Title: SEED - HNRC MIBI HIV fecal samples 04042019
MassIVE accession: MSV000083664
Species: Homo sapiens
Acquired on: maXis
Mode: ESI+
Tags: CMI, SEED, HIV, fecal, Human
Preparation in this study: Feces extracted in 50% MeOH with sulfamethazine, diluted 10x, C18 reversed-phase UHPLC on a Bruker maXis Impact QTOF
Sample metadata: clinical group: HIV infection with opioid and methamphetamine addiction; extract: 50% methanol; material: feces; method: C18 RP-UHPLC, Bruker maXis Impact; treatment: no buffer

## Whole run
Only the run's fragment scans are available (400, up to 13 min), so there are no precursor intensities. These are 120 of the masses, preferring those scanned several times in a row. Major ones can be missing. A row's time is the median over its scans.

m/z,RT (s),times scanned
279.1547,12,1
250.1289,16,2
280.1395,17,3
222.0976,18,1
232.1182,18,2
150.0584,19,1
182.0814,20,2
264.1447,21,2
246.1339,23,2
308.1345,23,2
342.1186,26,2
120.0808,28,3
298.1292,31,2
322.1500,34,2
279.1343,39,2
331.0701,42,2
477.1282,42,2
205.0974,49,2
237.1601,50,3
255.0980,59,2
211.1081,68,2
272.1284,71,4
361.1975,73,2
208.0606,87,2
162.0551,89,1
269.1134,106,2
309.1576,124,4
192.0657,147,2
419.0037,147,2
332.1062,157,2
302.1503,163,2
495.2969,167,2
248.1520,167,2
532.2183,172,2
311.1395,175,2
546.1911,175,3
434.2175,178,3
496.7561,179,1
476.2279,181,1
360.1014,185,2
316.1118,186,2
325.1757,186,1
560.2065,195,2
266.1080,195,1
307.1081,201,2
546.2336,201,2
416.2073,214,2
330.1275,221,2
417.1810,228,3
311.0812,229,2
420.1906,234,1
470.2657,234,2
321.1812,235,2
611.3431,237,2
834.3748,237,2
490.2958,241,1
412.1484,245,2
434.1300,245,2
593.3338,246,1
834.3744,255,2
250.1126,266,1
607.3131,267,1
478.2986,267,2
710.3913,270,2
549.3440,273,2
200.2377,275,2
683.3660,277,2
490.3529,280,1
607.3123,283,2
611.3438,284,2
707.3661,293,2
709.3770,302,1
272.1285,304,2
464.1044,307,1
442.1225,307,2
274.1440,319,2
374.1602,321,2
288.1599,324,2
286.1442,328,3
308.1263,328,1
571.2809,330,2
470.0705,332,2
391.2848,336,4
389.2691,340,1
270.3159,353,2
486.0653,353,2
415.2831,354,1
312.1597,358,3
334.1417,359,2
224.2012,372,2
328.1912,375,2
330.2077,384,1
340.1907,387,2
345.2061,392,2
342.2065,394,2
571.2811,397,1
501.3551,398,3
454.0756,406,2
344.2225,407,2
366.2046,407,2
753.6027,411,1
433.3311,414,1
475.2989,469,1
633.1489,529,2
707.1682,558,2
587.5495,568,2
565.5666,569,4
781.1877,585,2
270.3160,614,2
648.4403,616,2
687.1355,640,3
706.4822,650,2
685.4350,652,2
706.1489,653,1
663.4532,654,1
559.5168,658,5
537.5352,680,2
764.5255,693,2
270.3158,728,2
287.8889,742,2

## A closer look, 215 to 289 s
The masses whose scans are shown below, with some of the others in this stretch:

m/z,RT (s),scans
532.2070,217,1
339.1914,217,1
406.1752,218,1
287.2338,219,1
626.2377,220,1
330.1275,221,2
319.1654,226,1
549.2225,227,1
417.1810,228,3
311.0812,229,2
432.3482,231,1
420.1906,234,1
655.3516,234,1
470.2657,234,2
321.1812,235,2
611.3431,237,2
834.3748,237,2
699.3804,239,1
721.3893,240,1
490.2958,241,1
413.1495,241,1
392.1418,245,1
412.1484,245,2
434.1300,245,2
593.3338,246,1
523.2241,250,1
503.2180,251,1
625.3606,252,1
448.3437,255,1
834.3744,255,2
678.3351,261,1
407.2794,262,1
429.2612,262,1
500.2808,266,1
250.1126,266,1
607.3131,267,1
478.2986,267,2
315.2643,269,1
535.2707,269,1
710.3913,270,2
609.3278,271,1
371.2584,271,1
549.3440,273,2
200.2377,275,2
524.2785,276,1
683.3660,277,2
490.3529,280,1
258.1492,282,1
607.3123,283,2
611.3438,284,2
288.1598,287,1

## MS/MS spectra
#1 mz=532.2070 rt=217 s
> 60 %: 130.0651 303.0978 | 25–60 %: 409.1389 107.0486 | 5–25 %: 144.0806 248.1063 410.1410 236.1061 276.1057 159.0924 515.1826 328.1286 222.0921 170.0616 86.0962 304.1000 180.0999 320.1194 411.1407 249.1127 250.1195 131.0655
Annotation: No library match. Formula: undetermined. Small ions: 144.0806 C10H10N+, 130.0651 C9H8N+, 107.0486 C7H7O+, 86.0962 C5H12N+.

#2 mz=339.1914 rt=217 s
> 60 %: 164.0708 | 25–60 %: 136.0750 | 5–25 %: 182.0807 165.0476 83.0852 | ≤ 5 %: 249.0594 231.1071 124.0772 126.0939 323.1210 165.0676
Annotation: Ion formula probably C17H27N2O5+. This ion alone may not settle the call. Confidence 0.52.
Peak formulas, by exact mass: m/z 182.0807 C9H12NO3+; m/z 164.0708 C9H10NO2+; m/z 136.0750 C8H10NO+; m/z 83.0852 C6H11+

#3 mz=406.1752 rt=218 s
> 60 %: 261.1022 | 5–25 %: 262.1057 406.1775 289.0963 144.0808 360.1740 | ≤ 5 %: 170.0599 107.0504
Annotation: C23H24N3O4+; most likely C23H23N3O4 as [M+H]+. No structure assigned. Confidence 0.85. Likely class: Carboxylic acids and derivatives.
Peak formulas, by exact mass: m/z 406.1775 C23H24N3O4+ (precursor); m/z 289.0963 C18H13N2O2+; m/z 261.1022 C17H13N2O+; m/z 170.0599 C11H8NO+; m/z 144.0808 C10H10N+

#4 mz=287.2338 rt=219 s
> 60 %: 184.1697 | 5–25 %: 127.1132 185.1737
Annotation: [M+H]+ of C15H30N2O3, probably carboxymethyl-dimethyl-[3-(octanoylamino)propyl]azanium, CCCCCCCC(=O)NCCC[N+](C)(C)CC(=O)[O-]. Confidence 0.82.
Peak formulas, by exact mass: m/z 184.1697 C11H22NO+ from *CCCNC(=O)CCCCCCC
Chance of each structure for C15H30N2O3 [M+H]+: 0.82 carboxymethyl-dimethyl-[3-(octanoylamino)propyl]azanium, CCCCCCCC(=O)NCCC[N+](C)(C)CC(=O)[O-]; 0.18 not listed

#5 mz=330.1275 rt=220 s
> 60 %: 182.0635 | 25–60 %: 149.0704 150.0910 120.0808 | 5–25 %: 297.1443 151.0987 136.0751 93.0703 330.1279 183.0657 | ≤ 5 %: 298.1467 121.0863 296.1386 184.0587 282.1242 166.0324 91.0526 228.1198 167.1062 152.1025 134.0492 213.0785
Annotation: C17H19N3O2S, seen as [M+H]+. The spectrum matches Ufiprazole, COc1ccc2[nH]c(SCc3ncc(C)c(OC)c3C)nc2c1 (MSI level 2). Class: Benzimidazoles.
Peak formulas, by exact mass: m/z 330.1279 C17H20N3O2S+ (precursor); m/z 296.1386 C17H18N3O2+ (loss of H2S); m/z 282.1242 C16H16N3O2+ (loss of CH4S); m/z 182.0635 C9H12NOS+ from *SCc1ncc(C)c(OC)c1C; m/z 166.0324 C8H8NOS+; m/z 151.0987 C9H13NO+•; m/z 150.0910 C9H12NO+ from *Cc1ncc(C)c(OC)c1C; m/z 149.0704 C8H9N2O+ from *c1nc2cc(OC)ccc2[nH]1; m/z 136.0751 C8H10NO+ from *c1ncc(C)c(OC)c1C; m/z 120.0808 C8H10N+; m/z 93.0703 C7H9+

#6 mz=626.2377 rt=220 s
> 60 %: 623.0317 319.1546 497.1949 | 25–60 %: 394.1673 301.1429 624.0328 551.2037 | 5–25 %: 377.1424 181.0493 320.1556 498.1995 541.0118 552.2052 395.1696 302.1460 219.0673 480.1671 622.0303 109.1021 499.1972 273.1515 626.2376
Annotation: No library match. Formula: undetermined. Precursor loses C2H5NO2 to 551.2037, C5H7NO3 to 497.1949.

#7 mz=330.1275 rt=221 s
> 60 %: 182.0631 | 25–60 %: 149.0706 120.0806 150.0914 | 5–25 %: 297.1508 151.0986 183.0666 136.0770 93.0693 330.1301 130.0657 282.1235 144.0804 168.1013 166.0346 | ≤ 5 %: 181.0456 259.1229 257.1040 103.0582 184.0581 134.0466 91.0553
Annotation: Level 2: Ufiprazole | C17H19N3O2S | [M+H]+ | COc1ccc2[nH]c(SCc3ncc(C)c(OC)c3C)nc2c1.
Peak formulas, by exact mass: m/z 330.1301 C17H20N3O2S+ (precursor); m/z 282.1235 C16H16N3O2+ (loss of CH4S); m/z 182.0631 C9H12NOS+ from *SCc1ncc(C)c(OC)c1C; m/z 168.1013 C9H14NO2+; m/z 151.0986 C9H13NO+•; m/z 150.0914 C9H12NO+ from *Cc1ncc(C)c(OC)c1C; m/z 149.0706 C8H9N2O+ from *c1nc2cc(OC)ccc2[nH]1; m/z 120.0806 C8H10N+; m/z 93.0693 C7H9+

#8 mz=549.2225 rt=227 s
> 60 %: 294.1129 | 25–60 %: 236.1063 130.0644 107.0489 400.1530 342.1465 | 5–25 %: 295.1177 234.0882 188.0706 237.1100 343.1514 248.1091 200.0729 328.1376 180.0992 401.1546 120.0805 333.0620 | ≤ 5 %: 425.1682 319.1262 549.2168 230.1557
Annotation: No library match. Formula: undetermined. Small ions: 120.0805 C8H10N+, 107.0489 C7H7O+.

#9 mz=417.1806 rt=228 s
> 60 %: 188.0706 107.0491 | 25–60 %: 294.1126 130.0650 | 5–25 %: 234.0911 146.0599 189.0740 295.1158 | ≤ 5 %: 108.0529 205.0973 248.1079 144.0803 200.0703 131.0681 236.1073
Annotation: C25H25N2O4+; most likely C25H24N2O4 as [M+H]+. No structure assigned. Confidence 0.99.
Peak formulas, by exact mass: m/z 294.1126 C18H16NO3+; m/z 248.1079 C17H14NO+; m/z 234.0911 C16H12NO+; m/z 205.0973 C11H13N2O2+; m/z 188.0706 C11H10NO2+; m/z 146.0599 C9H8NO+; m/z 144.0803 C10H10N+; m/z 130.0650 C9H8N+; m/z 107.0491 C7H7O+

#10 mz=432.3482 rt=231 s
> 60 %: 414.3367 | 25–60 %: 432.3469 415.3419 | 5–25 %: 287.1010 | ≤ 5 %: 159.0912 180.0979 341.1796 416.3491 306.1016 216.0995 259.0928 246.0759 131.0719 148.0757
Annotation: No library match. Ranked ion formulas (unconfirmed): C27H46NO3+ 0.56. The first would be C27H45NO3 as [M+H]+. Precursor loses H2O to 414.3367.

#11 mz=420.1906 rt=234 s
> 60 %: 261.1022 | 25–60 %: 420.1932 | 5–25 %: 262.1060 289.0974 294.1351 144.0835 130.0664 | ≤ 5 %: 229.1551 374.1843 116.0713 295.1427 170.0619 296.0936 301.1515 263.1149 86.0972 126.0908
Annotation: Ion formula probably C24H26N3O4+. Confidence 0.61.
Peak formulas, by exact mass: m/z 420.1932 C24H26N3O4+ (precursor); m/z 289.0974 C18H13N2O2+; m/z 261.1022 C17H13N2O+; m/z 116.0713 C5H10NO2+

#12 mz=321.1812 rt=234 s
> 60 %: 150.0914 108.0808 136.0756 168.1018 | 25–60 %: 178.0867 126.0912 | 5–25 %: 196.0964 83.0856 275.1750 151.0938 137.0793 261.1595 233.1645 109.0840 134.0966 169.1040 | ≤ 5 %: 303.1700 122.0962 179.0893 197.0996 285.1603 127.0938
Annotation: C17H25N2O4+; most likely C17H24N2O4 as [M+H]+. No structure assigned. Confidence 0.91.
Peak formulas, by exact mass: m/z 303.1700 C17H23N2O3+ (loss of H2O); m/z 275.1750 C16H23N2O2+ (loss of CH2O2); m/z 261.1595 C15H21N2O2+ (loss of C2H4O2); m/z 233.1645 C14H21N2O+ (loss of C3H4O3); m/z 196.0964 C10H14NO3+; m/z 178.0867 C10H12NO2+; m/z 168.1018 C9H14NO2+; m/z 150.0914 C9H12NO+; m/z 136.0756 C8H10NO+; m/z 134.0966 C9H12N+; m/z 126.0912 C7H12NO+; m/z 108.0808 C7H10N+; m/z 83.0856 C6H11+

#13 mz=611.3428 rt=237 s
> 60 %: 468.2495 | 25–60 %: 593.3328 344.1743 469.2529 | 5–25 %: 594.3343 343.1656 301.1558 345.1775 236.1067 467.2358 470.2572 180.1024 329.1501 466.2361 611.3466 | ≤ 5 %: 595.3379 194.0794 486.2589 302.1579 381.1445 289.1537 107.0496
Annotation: C33H47N4O7+; most likely C33H46N4O7 as [M+H]+. No structure assigned. Confidence 0.98. Likely class: Tetrapyrroles and derivatives.
Peak formulas, by exact mass: m/z 611.3466 C33H47N4O7+ (precursor); m/z 593.3328 C33H45N4O6+ (loss of H2O); m/z 468.2495 C26H34N3O5+; m/z 466.2361 C31H32NO3+; m/z 343.1656 C19H23N2O4+; m/z 329.1501 C18H21N2O4+; m/z 236.1067 C16H14NO+; m/z 180.1024 C10H14NO2+
Chance of each structure for C33H46N4O7 [M+H]+: 0.06 CCC1C(C=C2NC(Cc3[nH]c(CC4NC(=O)C(C(C)O)=C4C)c(C)c3CCC(=O)O)=C(CCC(=O)O)C2C)NC(=O)C1C; 0.06 CC=C1C(O)NC(Cc2[nH]c(C=c3[nH]c(=C(O)C4NC(=O)C(C)C4CC)c(C)c3CCC(=O)O)c(CCC(=O)O)c2C)C1C; 0.88 not listed

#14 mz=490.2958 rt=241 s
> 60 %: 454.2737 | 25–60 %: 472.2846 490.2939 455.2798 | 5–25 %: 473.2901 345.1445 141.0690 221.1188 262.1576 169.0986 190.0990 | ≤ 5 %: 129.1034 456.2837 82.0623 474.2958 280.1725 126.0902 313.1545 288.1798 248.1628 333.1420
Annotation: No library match. Formula: undetermined. Precursor loses H2O to 472.2846, 2 H2O to 454.2737.

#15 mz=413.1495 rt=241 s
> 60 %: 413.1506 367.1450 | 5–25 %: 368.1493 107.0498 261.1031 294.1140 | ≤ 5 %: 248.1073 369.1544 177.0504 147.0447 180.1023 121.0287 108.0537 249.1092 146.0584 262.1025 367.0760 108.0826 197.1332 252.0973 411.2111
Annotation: C25H21N2O4+; most likely C25H20N2O4 as [M+H]+. No structure assigned. Confidence 0.81.
Peak formulas, by exact mass: m/z 413.1506 C25H21N2O4+ (precursor); m/z 367.1450 C24H19N2O2+ (loss of CH2O2); m/z 261.1031 C17H13N2O+; m/z 248.1073 C17H14NO+; m/z 107.0498 C7H7O+

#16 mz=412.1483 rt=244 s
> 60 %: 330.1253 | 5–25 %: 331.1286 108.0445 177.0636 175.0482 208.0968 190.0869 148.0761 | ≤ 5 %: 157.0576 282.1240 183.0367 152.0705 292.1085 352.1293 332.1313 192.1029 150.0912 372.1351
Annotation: C19H21F3N3O4+; most likely C19H20F3N3O4 as [M+H]+. No structure assigned. Confidence 0.99. Likely class: Benzene and substituted derivatives.
Peak formulas, by exact mass: m/z 208.0968 C11H14NO3+; m/z 177.0636 C7H8F3N2+; m/z 175.0482 C7H6F3N2+; m/z 108.0445 C6H6NO+
Chance of each structure for C19H20F3N3O4 [M+H]+: 0.21 CC(=O)Nc1ccc(OCC(C)(O)C(=O)Nc2ccc(N)c(C(F)(F)F)c2)cc1 (in silico); 0.79 not listed

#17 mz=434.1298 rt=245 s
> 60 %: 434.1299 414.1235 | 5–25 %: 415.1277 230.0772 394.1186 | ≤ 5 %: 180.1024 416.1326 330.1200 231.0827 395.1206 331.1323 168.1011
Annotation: Appears at about the same time as scan 16, and together they fit one molecule, C19H20F3N3O4, as [M+H]+ there and [M+Na]+ here. So this ion is probably C19H20F3N3NaO4+.
Peak formulas, by exact mass: m/z 434.1299 C19H20F3N3NaO4+ (precursor); m/z 414.1235 C19H19F2N3NaO4+ (loss of HF)

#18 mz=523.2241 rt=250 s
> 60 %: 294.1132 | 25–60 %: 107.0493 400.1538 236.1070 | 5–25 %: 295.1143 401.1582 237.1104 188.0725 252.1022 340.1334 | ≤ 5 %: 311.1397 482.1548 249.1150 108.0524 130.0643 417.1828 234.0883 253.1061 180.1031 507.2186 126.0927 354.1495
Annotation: Ion formula probably C32H31N2O5+. Confidence 0.69.
Peak formulas, by exact mass: m/z 400.1538 C25H22NO4+; m/z 340.1334 C23H18NO2+; m/z 311.1397 C18H19N2O3+; m/z 294.1132 C18H16NO3+; m/z 252.1022 C16H14NO2+; m/z 236.1070 C16H14NO+; m/z 107.0493 C7H7O+

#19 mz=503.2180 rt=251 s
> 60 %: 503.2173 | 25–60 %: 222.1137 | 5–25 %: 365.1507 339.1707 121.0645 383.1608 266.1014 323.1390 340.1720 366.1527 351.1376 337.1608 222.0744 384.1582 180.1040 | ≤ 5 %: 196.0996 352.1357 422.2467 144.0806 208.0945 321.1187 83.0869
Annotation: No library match. Formula: undetermined. Small ions: 144.0806 C10H10N+, 121.0645 C8H9O+.

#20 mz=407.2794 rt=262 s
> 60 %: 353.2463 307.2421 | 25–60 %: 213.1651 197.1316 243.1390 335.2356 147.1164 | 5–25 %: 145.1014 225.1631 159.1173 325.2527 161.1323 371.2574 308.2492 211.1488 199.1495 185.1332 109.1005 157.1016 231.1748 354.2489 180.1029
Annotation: [M+H]+ of C24H38O5, probably 3-alpha-7-beta-12-keto, CC(CCC(=O)O)C1CCC2C3C(O)CC4CC(O)CCC4(C)C3CC(=O)C12C. Confidence 0.78.
Peak formulas, by exact mass: m/z 371.2574 C24H35O3+ (loss of 2 H2O); m/z 353.2463 C24H33O2+ (loss of 3 H2O); m/z 325.2527 C23H33O+; m/z 308.2492 C23H32+•; m/z 307.2421 C23H31+; m/z 231.1748 C16H23O+; m/z 211.1488 C16H19+; m/z 197.1316 C15H17+; m/z 185.1332 C14H17+; m/z 161.1323 C12H17+; m/z 159.1173 C12H15+; m/z 157.1016 C12H13+; m/z 147.1164 C11H15+; m/z 145.1014 C11H13+; m/z 109.1005 C8H13+
Chance of each structure for C24H38O5 [M+H]+: 0.78 3-alpha-7-beta-12-keto, CC(CCC(=O)O)C1CCC2C3C(O)CC4CC(O)CCC4(C)C3CC(=O)C12C; 0.03 CC(CCC(=O)O)C1CC(=O)C2C3CCC4CC(O)CCC4(C)C3CC(O)C12C; 0.19 not listed

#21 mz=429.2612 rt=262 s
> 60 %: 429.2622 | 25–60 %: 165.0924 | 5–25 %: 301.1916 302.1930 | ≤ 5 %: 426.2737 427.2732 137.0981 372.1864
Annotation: Appears at about the same time as scan 20, and the two masses fit one molecule, C24H38O5, as [M+H]+ there and [M+Na]+ here. That would make the ion C24H38NaO5+.

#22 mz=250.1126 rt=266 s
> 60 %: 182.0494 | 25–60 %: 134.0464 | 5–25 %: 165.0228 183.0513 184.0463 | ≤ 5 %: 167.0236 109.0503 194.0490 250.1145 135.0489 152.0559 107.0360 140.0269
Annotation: C11H16N5S+; most likely C11H15N5S as [M+H]+. No structure assigned. Confidence 0.98. Likely class: Imidazopyrimidines.
Peak formulas, by exact mass: m/z 250.1145 C11H16N5S+ (precursor); m/z 182.0494 C6H8N5S+ (loss of C5H8); m/z 165.0228 C6H5N4S+ (loss of C5H11N); m/z 134.0464 C5H4N5+; m/z 109.0503 C4H5N4+
Chance of each structure for C11H15N5S [M+H]+: 0.34 N-(3-methylbut-2-enyl)-2-methylsulfanyl-7H-purin-6-amine, CSc1nc(NCC=C(C)C)c2[nH]cnc2n1; 0.66 not listed

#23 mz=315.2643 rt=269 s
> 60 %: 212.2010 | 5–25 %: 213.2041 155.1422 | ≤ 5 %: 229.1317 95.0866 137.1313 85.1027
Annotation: Tentatively 2-[3-(decanoylamino)propyl-dimethylazaniumyl]acetate, CCCCCCCCCC(=O)NCCC[N+](C)(C)CC(=O)[O-] (C17H34N2O3, [M+H]+). This scan alone may not settle the call. Confidence 0.64.
Peak formulas, by exact mass: m/z 212.2010 C13H26NO+; m/z 155.1422 C10H19O+
Chance of each structure for C17H34N2O3 [M+H]+: 0.64 2-[3-(decanoylamino)propyl-dimethylazaniumyl]acetate, CCCCCCCCCC(=O)NCCC[N+](C)(C)CC(=O)[O-]; 0.36 not listed

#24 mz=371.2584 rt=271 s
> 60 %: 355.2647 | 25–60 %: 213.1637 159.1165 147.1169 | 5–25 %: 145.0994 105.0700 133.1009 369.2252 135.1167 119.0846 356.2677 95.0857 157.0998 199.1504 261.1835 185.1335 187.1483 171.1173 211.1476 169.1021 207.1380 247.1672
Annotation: The ion is C24H35O3+. Confidence 1.00. Likely class: Steroids and steroid derivatives.
Peak formulas, by exact mass: m/z 213.1637 C16H21+; m/z 211.1476 C16H19+; m/z 207.1380 C13H19O2+; m/z 187.1483 C14H19+; m/z 171.1173 C13H15+; m/z 169.1021 C13H13+; m/z 159.1165 C12H15+; m/z 147.1169 C11H15+; m/z 135.1167 C10H15+; m/z 133.1009 C10H13+; m/z 119.0846 C9H11+; m/z 105.0700 C8H9+; m/z 95.0857 C7H11+

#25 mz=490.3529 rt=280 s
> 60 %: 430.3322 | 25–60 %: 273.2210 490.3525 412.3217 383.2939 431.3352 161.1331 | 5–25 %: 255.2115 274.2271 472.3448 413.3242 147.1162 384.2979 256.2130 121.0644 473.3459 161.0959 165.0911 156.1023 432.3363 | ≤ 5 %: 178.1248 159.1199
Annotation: C29H48NO5+; most likely C29H47NO5 as [M+H]+. No structure assigned. Confidence 0.94.
Peak formulas, by exact mass: m/z 490.3525 C29H48NO5+ (precursor); m/z 430.3322 C27H44NO3+ (loss of C2H4O2); m/z 412.3217 C27H42NO2+ (loss of C2H6O3); m/z 383.2939 C26H39O2+; m/z 273.2210 C19H29O+; m/z 255.2115 C19H27+; m/z 165.0911 C10H13O2+; m/z 161.1331 C12H17+; m/z 161.0959 C11H13O+; m/z 156.1023 C8H14NO2+; m/z 147.1162 C11H15+; m/z 121.0644 C8H9O+
Chance of each structure for C29H47NO5 [M+H]+: 0.15 CC(=O)OC1CC(CO)CNC12OC1CC3C4CCC5CC(O)CCC5(C)C4CCC3(C)C1C2C (in silico); 0.03 CC(=O)OC1CCC2(C)C(CCC3C2CCC2(C)C3CC3OC4(NCC(CO)CC4O)C(C)C32)C1 (in silico); 0.82 not listed

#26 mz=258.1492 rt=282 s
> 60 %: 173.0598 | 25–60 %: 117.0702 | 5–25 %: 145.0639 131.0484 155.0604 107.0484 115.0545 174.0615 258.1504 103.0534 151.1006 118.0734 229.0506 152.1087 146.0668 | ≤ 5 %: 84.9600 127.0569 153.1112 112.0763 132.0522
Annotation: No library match. Ranked ion formulas (unconfirmed): C16H20NO2+ 0.54. The first would be C16H19NO2 as [M+H]+. Under C16H20NO2+: assigned product ions: 173.0598 C11H9O2+, 145.0639 C10H9O+, 131.0484 C9H7O+, 117.0702 C9H9+, 115.0545 C9H7+, 107.0484 C7H7O+, 103.0534 C8H7+.

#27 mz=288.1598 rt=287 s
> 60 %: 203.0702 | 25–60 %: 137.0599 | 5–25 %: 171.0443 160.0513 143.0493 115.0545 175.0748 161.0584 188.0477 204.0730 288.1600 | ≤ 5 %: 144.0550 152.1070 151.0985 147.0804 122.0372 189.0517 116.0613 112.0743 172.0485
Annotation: The ion is C17H22NO3+. Confidence 1.00. Likely class: Phenols.
Peak formulas, by exact mass: m/z 288.1600 C17H22NO3+ (precursor); m/z 203.0702 C12H11O3+ (loss of C5H11N); m/z 175.0748 C11H11O2+; m/z 171.0443 C11H7O2+; m/z 160.0513 C10H8O2+•; m/z 152.1070 C9H14NO+; m/z 147.0804 C10H11O+; m/z 143.0493 C10H7O+; m/z 137.0599 C8H9O2+; m/z 115.0545 C9H7+

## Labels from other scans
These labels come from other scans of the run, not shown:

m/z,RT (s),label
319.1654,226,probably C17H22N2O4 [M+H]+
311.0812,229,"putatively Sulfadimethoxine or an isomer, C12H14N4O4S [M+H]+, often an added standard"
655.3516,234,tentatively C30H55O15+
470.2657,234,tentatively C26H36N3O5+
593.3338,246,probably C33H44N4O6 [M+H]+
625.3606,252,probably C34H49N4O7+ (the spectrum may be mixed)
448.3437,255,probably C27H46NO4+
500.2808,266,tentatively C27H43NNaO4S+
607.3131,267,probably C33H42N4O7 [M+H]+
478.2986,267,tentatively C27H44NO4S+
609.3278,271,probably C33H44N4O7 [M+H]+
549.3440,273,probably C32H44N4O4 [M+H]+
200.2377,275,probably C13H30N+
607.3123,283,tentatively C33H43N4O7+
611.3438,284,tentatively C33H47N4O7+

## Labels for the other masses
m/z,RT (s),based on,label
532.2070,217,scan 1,unlabelled
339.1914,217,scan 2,tentatively C17H27N2O5+
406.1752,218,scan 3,probably C23H23N3O4 [M+H]+
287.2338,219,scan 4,"likely carboxymethyl-dimethyl-[3-(octanoylamino)propyl]azanium, C15H30N2O3 [M+H]+, usually a lab contaminant"
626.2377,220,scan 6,unlabelled
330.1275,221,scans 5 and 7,"putatively Ufiprazole, C17H19N3O2S [M+H]+"
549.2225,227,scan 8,unlabelled
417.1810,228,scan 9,probably C25H24N2O4 [M+H]+
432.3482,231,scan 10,unlabelled
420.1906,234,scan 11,tentatively C24H26N3O4+
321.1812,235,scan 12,probably C17H24N2O4 [M+H]+
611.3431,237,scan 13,probably C33H46N4O7 [M+H]+
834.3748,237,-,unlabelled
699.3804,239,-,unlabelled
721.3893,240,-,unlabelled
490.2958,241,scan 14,unlabelled
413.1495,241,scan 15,probably C25H20N2O4 [M+H]+
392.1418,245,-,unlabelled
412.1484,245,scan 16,probably C19H20F3N3O4 [M+H]+
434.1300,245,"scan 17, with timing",probably [M+Na]+ of the molecule that gives 412.1484 (C19H20F3N3O4)
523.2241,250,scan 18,tentatively C32H31N2O5+
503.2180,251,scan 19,unlabelled
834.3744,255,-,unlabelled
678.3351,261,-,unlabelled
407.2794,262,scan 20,"likely 3-alpha-7-beta-12-keto, C24H38O5 [M+H]+"
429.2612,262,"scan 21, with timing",probably [M+Na]+ of the molecule that gives 407.2794 (likely 3-alpha-7-beta-12-keto)
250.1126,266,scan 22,probably C11H15N5S [M+H]+
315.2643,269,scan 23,"tentatively 2-[3-(decanoylamino)propyl-dimethylazaniumyl]acetate, C17H34N2O3 [M+H]+, usually a lab contaminant"
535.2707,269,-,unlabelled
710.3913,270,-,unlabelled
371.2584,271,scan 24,C24H35O3+
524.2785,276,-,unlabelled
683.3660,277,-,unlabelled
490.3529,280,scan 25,probably C29H47NO5 [M+H]+
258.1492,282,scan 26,unlabelled
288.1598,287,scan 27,C17H22NO3+

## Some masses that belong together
- At 245 s, 2 masses probably come from one molecule, C19H20F3N3O4: 412.1484 [M+H]+ and 434.1300 [M+Na]+.
- At 262 s, 2 masses probably come from one molecule, likely 3-alpha-7-beta-12-keto (C24H38O5): 407.2794 [M+H]+ and 429.2612 [M+Na]+.